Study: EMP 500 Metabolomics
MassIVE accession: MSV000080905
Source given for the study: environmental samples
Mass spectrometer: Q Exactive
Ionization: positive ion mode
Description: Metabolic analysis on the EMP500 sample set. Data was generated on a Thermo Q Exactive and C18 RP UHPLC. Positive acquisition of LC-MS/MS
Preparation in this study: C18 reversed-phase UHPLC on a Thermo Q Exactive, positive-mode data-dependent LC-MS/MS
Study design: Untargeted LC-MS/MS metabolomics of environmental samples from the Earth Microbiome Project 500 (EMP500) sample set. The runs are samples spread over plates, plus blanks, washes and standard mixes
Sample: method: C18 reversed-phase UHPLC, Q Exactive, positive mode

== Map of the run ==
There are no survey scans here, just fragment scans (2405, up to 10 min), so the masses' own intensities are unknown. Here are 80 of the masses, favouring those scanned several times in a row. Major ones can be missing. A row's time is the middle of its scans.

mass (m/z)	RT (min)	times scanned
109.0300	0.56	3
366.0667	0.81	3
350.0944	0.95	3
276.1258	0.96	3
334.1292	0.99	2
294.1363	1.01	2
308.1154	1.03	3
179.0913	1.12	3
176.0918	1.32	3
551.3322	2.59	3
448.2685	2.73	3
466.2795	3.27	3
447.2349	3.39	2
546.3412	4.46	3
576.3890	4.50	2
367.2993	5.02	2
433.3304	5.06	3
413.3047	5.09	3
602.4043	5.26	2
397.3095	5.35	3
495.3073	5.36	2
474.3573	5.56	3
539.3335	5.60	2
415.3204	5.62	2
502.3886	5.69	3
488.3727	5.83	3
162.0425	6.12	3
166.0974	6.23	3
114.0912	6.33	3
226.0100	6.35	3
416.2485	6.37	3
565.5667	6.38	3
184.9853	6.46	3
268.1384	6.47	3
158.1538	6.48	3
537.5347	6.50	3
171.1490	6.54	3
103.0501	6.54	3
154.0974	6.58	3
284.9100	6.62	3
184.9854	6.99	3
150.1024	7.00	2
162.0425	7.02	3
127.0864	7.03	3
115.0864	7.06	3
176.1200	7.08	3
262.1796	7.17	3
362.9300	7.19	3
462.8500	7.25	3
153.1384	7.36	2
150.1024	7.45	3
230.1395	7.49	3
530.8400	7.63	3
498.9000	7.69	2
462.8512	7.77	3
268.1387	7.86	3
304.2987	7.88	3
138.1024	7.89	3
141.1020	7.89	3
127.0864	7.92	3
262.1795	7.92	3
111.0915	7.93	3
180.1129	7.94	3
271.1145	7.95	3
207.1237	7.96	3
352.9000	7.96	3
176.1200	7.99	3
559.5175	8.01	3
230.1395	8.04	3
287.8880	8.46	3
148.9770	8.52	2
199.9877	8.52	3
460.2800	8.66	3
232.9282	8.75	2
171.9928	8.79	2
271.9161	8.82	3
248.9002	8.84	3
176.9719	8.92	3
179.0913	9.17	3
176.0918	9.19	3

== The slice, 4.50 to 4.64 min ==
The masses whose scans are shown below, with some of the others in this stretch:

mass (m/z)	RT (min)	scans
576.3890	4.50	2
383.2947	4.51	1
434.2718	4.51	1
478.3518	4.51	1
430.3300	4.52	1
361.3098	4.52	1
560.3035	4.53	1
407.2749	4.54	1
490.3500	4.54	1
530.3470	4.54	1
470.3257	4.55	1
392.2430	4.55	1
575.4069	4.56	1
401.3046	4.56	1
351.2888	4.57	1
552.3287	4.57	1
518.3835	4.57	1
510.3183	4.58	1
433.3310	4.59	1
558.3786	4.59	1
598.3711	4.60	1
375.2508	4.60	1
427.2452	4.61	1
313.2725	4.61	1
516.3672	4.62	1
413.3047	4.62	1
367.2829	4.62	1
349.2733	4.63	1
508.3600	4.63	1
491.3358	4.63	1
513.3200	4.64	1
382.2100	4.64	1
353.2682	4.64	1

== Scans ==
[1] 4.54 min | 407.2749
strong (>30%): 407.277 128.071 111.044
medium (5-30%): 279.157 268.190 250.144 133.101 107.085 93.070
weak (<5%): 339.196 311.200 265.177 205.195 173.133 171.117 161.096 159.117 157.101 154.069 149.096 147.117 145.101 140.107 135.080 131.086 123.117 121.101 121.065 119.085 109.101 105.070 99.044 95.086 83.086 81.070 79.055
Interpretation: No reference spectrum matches. Formula candidates: C19H39N2O7+ 0.13. Small ions: 173.133 C13H17+, 171.117 C13H15+, 159.117 C12H15+, 157.101 C12H13+, 149.096 C10H13O+, 147.117 C11H15+, 145.101 C11H13+, 133.101 C10H13+, 128.071 C6H10NO2+, 121.101 C9H13+, 119.085 C9H11+, 111.044 C6H7O2+, 109.101 C8H13+, 107.085 C8H11+, 105.070 C8H9+, 99.044 C5H7O2+, 95.086 C7H11+, 93.070 C7H9+, 81.070 C6H9+, 79.055 C6H7+.

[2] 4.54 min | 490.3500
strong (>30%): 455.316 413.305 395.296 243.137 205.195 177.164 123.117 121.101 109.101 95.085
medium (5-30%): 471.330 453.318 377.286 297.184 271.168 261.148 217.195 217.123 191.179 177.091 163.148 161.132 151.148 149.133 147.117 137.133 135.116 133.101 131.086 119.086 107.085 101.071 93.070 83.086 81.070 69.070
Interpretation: C29H48NO5+; most likely C29H44O5 as [M+NH4]+. No structure assigned. Confidence 0.93.
Assigned peaks:
  69.070 C5H9+
  81.070 C6H9+
  83.086 C6H11+
  93.070 C7H9+
  95.085 C7H11+
  107.085 C8H11+
  109.101 C8H13+
  119.086 C9H11+
  121.101 C9H13+
  123.117 C9H15+
  131.086 C10H11+
  133.101 C10H13+
  135.116 C10H15+
  137.133 C10H17+
  147.117 C11H15+
  149.133 C11H17+
  151.148 C11H19+
  161.132 C12H17+
  163.148 C12H19+
  177.091 C11H13O2+
  177.164 C13H21+
  191.179 C14H23+
  205.195 C15H25+
  217.123 C14H17O2+
  217.195 C16H25+
  243.137 C16H19O2+
  261.148 C16H21O3+
  271.168 C18H23O2+
  377.286 C27H37O+
  395.296 C27H39O2+
  413.305 C27H41O3+ (loss of C2H7NO2)
  455.316 C29H43O4+ (loss of H2O + NH3)

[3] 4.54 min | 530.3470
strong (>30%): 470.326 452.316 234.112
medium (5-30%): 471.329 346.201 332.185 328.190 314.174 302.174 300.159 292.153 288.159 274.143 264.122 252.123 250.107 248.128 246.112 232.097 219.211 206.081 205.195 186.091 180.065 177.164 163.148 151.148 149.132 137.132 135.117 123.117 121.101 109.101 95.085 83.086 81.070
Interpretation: C31H48NO6+; most likely C31H47NO6 as [M+H]+. No structure assigned. Confidence 0.97.
Assigned peaks:
  81.070 C6H9+
  83.086 C6H11+
  95.085 C7H11+
  109.101 C8H13+
  121.101 C9H13+
  123.117 C9H15+
  135.117 C10H15+
  137.132 C10H17+
  149.132 C11H17+
  151.148 C11H19+
  163.148 C12H19+
  177.164 C13H21+
  180.065 C9H10NO3+
  186.091 C12H12NO+
  205.195 C15H25+
  206.081 C11H12NO3+
  219.211 C16H27+
  232.097 C13H14NO3+
  234.112 C13H16NO3+
  246.112 C14H16NO3+
  248.128 C14H18NO3+
  250.107 C13H16NO4+
  252.123 C13H18NO4+
  264.122 C14H18NO4+
  274.143 C16H20NO3+
  288.159 C17H22NO3+
  292.153 C16H22NO4+
  300.159 C18H22NO3+
  302.174 C18H24NO3+
  314.174 C19H24NO3+
  328.190 C20H26NO3+
  332.185 C19H26NO4+
  346.201 C20H28NO4+
  452.316 C29H42NO3+ (loss of C2H6O3)
  470.326 C29H44NO4+ (loss of C2H4O2)

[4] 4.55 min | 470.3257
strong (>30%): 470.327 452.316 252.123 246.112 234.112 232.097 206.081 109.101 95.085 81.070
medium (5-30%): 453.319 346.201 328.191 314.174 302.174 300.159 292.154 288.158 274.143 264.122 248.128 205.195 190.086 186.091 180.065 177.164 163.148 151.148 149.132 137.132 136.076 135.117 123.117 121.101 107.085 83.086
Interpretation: Composition C29H44NO4+; not identified further. Confidence 0.96.
Assigned peaks:
  81.070 C6H9+
  83.086 C6H11+
  95.085 C7H11+
  107.085 C8H11+
  109.101 C8H13+
  121.101 C9H13+
  123.117 C9H15+
  135.117 C10H15+
  136.076 C8H10NO+
  137.132 C10H17+
  149.132 C11H17+
  151.148 C11H19+
  163.148 C12H19+
  177.164 C13H21+
  180.065 C9H10NO3+
  186.091 C12H12NO+
  190.086 C11H12NO2+
  205.195 C15H25+
  206.081 C11H12NO3+
  232.097 C13H14NO3+
  234.112 C13H16NO3+
  246.112 C14H16NO3+
  248.128 C14H18NO3+
  252.123 C13H18NO4+
  264.122 C14H18NO4+
  274.143 C16H20NO3+
  288.158 C17H22NO3+
  292.154 C16H22NO4+
  300.159 C18H22NO3+
  302.174 C18H24NO3+
  314.174 C19H24NO3+
  328.191 C20H26NO3+
  346.201 C20H28NO4+
  452.316 C29H42NO3+ (loss of H2O)
  470.327 C29H44NO4+ (precursor)

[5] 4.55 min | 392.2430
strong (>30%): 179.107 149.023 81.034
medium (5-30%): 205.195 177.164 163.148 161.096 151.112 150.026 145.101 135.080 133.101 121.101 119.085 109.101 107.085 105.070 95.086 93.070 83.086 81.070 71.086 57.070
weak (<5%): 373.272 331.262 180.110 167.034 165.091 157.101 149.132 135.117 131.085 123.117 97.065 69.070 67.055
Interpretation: C22H34NO5+; most likely C22H30O5 as [M+NH4]+. No structure assigned. Confidence 0.79.
Assigned peaks:
  57.070 C4H9+
  69.070 C5H9+
  71.086 C5H11+
  81.034 C5H5O+
  81.070 C6H9+
  83.086 C6H11+
  93.070 C7H9+
  95.086 C7H11+
  97.065 C6H9O+
  105.070 C8H9+
  107.085 C8H11+
  109.101 C8H13+
  119.085 C9H11+
  121.101 C9H13+
  123.117 C9H15+
  133.101 C10H13+
  135.080 C9H11O+
  135.117 C10H15+
  145.101 C11H13+
  149.023 C8H5O3+
  149.132 C11H17+
  151.112 C10H15O+
  161.096 C11H13O+
  163.148 C12H19+
  165.091 C10H13O2+
  177.164 C13H21+
  179.107 C11H15O2+
  205.195 C15H25+

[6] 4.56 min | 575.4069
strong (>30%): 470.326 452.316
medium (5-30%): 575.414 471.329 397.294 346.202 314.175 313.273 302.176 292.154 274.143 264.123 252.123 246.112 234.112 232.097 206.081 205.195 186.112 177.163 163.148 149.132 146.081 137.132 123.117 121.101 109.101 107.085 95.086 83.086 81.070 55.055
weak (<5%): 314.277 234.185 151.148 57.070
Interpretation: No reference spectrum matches. No formula scored well. Small ions: 163.148 C12H19+, 149.132 C11H17+, 146.081 C6H12NO3+, 137.132 C10H17+, 123.117 C9H15+, 121.101 C9H13+, 109.101 C8H13+, 107.085 C8H11+, 95.086 C7H11+, 83.086 C6H11+, 81.070 C6H9+, 55.055 C4H7+.

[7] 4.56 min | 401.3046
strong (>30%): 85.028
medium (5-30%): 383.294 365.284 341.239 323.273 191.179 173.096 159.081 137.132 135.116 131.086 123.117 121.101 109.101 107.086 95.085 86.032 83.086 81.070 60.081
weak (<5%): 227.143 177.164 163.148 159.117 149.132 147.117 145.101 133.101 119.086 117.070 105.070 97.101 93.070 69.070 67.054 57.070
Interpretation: Composition C26H41O3+; not identified further. Confidence 1.00.
Assigned peaks:
  69.070 C5H9+
  81.070 C6H9+
  83.086 C6H11+
  85.028 C4H5O2+
  95.085 C7H11+
  107.086 C8H11+
  109.101 C8H13+
  121.101 C9H13+
  123.117 C9H15+
  131.086 C10H11+
  133.101 C10H13+
  135.116 C10H15+
  137.132 C10H17+
  159.081 C11H11O+
  173.096 C12H13O+
  177.164 C13H21+
  191.179 C14H23+
  323.273 C24H35+ (loss of C2H6O3)
  365.284 C26H37O+ (loss of 2 H2O)
  383.294 C26H39O2+ (loss of H2O)

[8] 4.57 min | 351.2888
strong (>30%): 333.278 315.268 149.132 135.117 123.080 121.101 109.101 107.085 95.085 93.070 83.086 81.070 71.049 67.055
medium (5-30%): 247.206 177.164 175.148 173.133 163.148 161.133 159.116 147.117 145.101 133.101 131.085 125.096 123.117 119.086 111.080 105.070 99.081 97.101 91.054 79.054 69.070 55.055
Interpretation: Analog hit: FA 18:2;O | [M+H]+ | delta +54.0470 | +C4H6. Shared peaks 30, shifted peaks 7. So [M+H]+ of C22H38O3. The formula is firmer than the structure.
Assigned peaks:
  55.055 C4H7+
  67.055 C5H7+
  69.070 C5H9+
  71.049 C4H7O+
  79.054 C6H7+
  81.070 C6H9+
  83.086 C6H11+
  91.054 C7H7+
  93.070 C7H9+
  95.085 C7H11+
  97.101 C7H13+
  99.081 C6H11O+
  105.070 C8H9+
  107.085 C8H11+
  109.101 C8H13+
  111.080 C7H11O+
  119.086 C9H11+
  121.101 C9H13+
  123.080 C8H11O+
  123.117 C9H15+
  125.096 C8H13O+
  131.085 C10H11+
  133.101 C10H13+
  135.117 C10H15+
  145.101 C11H13+
  147.117 C11H15+
  149.132 C11H17+
  159.116 C12H15+
  161.133 C12H17+
  163.148 C12H19+
  173.133 C13H17+
  175.148 C13H19+
  177.164 C13H21+
  315.268 C22H35O+ (loss of 2 H2O)
  333.278 C22H37O2+ (loss of H2O)

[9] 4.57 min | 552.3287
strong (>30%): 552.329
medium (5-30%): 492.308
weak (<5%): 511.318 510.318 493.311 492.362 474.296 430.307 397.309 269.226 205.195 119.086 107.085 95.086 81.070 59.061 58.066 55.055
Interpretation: Comes out with scan 3, and the two masses fit one molecule, C31H47NO6, as [M+H]+ there and [M+Na]+ here. That would make the ion C31H47NNaO6+.
Chance of each structure for C31H47NO6 [M+Na]+:
  CC(=O)OC1CC2(C)C(CC(O)C3C4(C)CCC(=NO)C(C)C4CCC32C)C1=C(CCC=C(C)C)C(=O)O (0.12)
  CC(=O)OC1C(=C(C=CC=C(C)C)C(=O)O)C2CC(O)C3C4(C)CCC(O)C(C)C4CCC3(C)C2(C)C1N (0.07)
  CC(=O)OC1CC2(C)C(C1=C(C=CC=C(C)C)C(=O)O)C(N)C(O)C1C3(C)CCC(O)C(C)C3CCC12C (0.05)
  CC(=O)OC1CCC2(C)C(=CCC3C2CCC2(C)C3CC(OC(C)=O)C2C(C)C(=O)CCC(C)C=NO)C1 (0.03)
  none of these (0.73)
Assigned peaks:
  55.055 C4H7+
  58.066 C3H8N+
  81.070 C6H9+
  95.086 C7H11+
  107.085 C8H11+
  119.086 C9H11+
  205.195 C15H25+
  269.226 C20H29+
  430.307 C28H41NNaO+
  474.296 C29H41NNaO3+ (loss of C2H6O3)
  492.308 C29H43NNaO4+ (loss of C2H4O2)
  510.318 C29H45NNaO5+ (loss of C2H2O)
  552.329 C31H47NNaO6+ (precursor)

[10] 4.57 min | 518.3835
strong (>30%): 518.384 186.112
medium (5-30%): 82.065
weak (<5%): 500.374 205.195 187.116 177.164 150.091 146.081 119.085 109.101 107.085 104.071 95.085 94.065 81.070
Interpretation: Composition C31H52NO5+; not identified further. Confidence 0.99.
Assigned peaks:
  82.065 C5H8N+
  94.065 C6H8N+
  95.085 C7H11+
  104.071 C4H10NO2+
  146.081 C6H12NO3+
  186.112 C9H16NO3+
  500.374 C31H50NO4+ (loss of H2O)
  518.384 C31H52NO5+ (precursor)

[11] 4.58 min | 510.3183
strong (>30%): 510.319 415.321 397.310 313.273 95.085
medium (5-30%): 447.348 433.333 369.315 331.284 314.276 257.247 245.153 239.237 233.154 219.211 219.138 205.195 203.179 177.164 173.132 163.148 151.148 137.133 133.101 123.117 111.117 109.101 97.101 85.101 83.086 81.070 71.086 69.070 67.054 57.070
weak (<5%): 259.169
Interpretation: Best ion formula, uncertain: C29H45NNaO5+. Another ion of the same compound would help confirm this. Confidence 0.88.
Assigned peaks:
  57.070 C4H9+
  67.054 C5H7+
  69.070 C5H9+
  71.086 C5H11+
  81.070 C6H9+
  83.086 C6H11+
  85.101 C6H13+
  95.085 C7H11+
  97.101 C7H13+
  109.101 C8H13+
  111.117 C8H15+
  123.117 C9H15+
  133.101 C10H13+
  137.133 C10H17+
  151.148 C11H19+
  163.148 C12H19+
  173.132 C13H17+
  177.164 C13H21+
  203.179 C15H23+
  205.195 C15H25+
  219.138 C14H19O2+
  219.211 C16H27+
  233.154 C15H21O2+
  239.237 C16H31O+
  245.153 C16H21O2+
  257.247 C16H33O2+
  259.169 C17H23O2+
  313.273 C19H37O3+
  331.284 C19H39O4+
  369.315 C26H41O+
  397.310 C27H41O2+
  415.321 C27H43O3+ (loss of C2H2NNaO2)
  433.333 C27H45O4+ (loss of C2NNaO)
  510.319 C29H45NNaO5+ (precursor)

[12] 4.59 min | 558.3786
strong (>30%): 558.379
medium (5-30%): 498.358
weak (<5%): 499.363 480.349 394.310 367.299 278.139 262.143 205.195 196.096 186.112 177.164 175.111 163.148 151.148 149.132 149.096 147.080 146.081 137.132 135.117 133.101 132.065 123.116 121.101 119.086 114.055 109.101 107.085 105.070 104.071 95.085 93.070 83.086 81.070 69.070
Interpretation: C33H52NO6+; most likely C33H51NO6 as [M+H]+. No structure assigned. Confidence 0.92.
Assigned peaks:
  69.070 C5H9+
  81.070 C6H9+
  83.086 C6H11+
  93.070 C7H9+
  95.085 C7H11+
  104.071 C4H10NO2+
  105.070 C8H9+
  107.085 C8H11+
  109.101 C8H13+
  114.055 C5H8NO2+
  119.086 C9H11+
  121.101 C9H13+
  123.116 C9H15+
  132.065 C5H10NO3+
  133.101 C10H13+
  135.117 C10H15+
  137.132 C10H17+
  146.081 C6H12NO3+
  147.080 C10H11O+
  149.096 C10H13O+
  149.132 C11H17+
  151.148 C11H19+
  163.148 C12H19+
  175.111 C12H15O+
  177.164 C13H21+
  186.112 C9H16NO3+
  196.096 C10H14NO3+
  205.195 C15H25+
  262.143 C15H20NO3+
  278.139 C15H20NO4+
  367.299 C26H39O+
  394.310 C27H40NO+
  480.349 C31H46NO3+ (loss of C2H6O3)
  498.358 C31H48NO4+ (loss of C2H4O2)
  558.379 C33H52NO6+ (precursor)

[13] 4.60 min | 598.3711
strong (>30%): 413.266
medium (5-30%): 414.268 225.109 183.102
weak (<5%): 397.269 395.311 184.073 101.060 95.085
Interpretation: Best ion formula, uncertain: C33H53NNaO7+. Another ion of the same compound would help confirm this. Confidence 0.77.
Assigned peaks:
  183.102 C10H15O3+
  225.109 C10H18NaO4+
  397.269 C24H38NaO3+
  413.266 C24H38NaO4+

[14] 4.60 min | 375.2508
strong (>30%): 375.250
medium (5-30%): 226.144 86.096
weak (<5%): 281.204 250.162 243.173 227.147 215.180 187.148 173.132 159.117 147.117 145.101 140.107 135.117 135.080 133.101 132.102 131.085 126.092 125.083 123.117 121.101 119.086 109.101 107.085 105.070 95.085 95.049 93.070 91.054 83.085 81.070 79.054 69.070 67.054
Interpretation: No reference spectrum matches. No formula scored well. Small ions: 173.132 C13H17+, 159.117 C12H15+, 147.117 C11H15+, 145.101 C11H13+, 140.107 C8H14NO+, 135.117 C10H15+, 133.101 C10H13+, 131.085 C10H11+, 126.092 C7H12NO+, 123.117 C9H15+, 121.101 C9H13+, 119.086 C9H11+, 109.101 C8H13+, 107.085 C8H11+, 105.070 C8H9+, 95.085 C7H11+, 93.070 C7H9+, 91.054 C7H7+, 86.096 C5H12N+, 83.085 C6H11+, 81.070 C6H9+, 79.054 C6H7+, 69.070 C5H9+, 67.054 C5H7+.

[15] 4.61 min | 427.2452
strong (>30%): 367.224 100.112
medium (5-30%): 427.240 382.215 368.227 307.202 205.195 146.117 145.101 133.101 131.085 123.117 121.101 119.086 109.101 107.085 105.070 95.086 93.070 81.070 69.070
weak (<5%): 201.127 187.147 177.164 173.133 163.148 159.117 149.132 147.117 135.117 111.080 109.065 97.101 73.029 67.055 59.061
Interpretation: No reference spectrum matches. No formula scored well. Mass differences fit C2H4O2 to 367.224. Small ions: 145.101 C11H13+, 133.101 C10H13+, 131.085 C10H11+, 123.117 C9H15+, 121.101 C9H13+, 119.086 C9H11+, 109.101 C8H13+, 107.085 C8H11+, 105.070 C8H9+, 100.112 C6H14N+, 95.086 C7H11+, 93.070 C7H9+, 81.070 C6H9+, 69.070 C5H9+.

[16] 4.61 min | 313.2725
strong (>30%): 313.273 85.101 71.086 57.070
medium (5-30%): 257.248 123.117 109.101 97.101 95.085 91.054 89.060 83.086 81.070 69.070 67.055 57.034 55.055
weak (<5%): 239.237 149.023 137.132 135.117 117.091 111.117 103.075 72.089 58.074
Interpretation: Composition C19H37O3+; not identified further. Confidence 1.00. Likely class: Glycerolipids.
Assigned peaks:
  55.055 C4H7+
  57.034 C3H5O+
  57.070 C4H9+
  67.055 C5H7+
  69.070 C5H9+
  71.086 C5H11+
  81.070 C6H9+
  83.086 C6H11+
  85.101 C6H13+
  91.054 C7H7+
  95.085 C7H11+
  97.101 C7H13+
  103.075 C5H11O2+
  109.101 C8H13+
  123.117 C9H15+
  137.132 C10H17+
  239.237 C16H31O+ (loss of C3H6O2)
  257.248 C16H33O2+ (loss of C3H4O)
  313.273 C19H37O3+ (precursor)

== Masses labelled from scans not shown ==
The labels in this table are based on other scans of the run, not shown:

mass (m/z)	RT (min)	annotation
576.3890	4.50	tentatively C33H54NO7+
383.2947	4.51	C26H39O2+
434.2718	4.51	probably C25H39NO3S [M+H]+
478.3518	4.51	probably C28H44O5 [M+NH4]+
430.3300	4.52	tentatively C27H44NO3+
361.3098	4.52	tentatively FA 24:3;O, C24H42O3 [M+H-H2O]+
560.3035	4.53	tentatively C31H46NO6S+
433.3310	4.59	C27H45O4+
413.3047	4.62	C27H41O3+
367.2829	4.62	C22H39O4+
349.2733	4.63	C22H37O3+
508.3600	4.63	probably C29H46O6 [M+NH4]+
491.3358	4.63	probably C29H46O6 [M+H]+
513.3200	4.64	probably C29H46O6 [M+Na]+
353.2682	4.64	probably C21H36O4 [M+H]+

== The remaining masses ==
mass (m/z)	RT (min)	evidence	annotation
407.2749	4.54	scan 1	unlabelled
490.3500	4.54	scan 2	probably C29H44O5 [M+NH4]+
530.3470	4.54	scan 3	probably C31H47NO6 [M+H]+
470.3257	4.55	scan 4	C29H44NO4+
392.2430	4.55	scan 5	probably C22H30O5 [M+NH4]+
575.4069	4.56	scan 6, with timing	probably [M+NH4]+ of the molecule that gives 558.3786 (C33H51NO6)
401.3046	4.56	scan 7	C26H41O3+
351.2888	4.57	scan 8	probably C22H38O3 [M+H]+
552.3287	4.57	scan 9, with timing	probably [M+Na]+ of the molecule that gives 530.3470 (C31H47NO6)
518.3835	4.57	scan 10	C31H52NO5+
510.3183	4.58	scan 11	tentatively C29H45NNaO5+
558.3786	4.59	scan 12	probably C33H51NO6 [M+H]+
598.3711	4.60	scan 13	tentatively C33H53NNaO7+
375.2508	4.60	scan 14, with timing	probably [M+Na]+ of the molecule that gives 353.2682 (C21H36O4)
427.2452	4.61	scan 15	unlabelled
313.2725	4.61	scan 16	C19H37O3+
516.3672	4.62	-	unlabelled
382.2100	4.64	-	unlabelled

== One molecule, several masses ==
- At 4.54 min, 2 masses probably come from one molecule, C31H47NO6: 530.3470 [M+H]+ and 552.3287 [M+Na]+.
- At 4.59 min, 2 masses probably come from one molecule, C33H51NO6: 558.3786 [M+H]+ and 575.4069 [M+NH4]+.
- At 4.64 min, 2 masses probably come from one molecule, C21H36O4: 353.2682 [M+H]+ and 375.2508 [M+Na]+.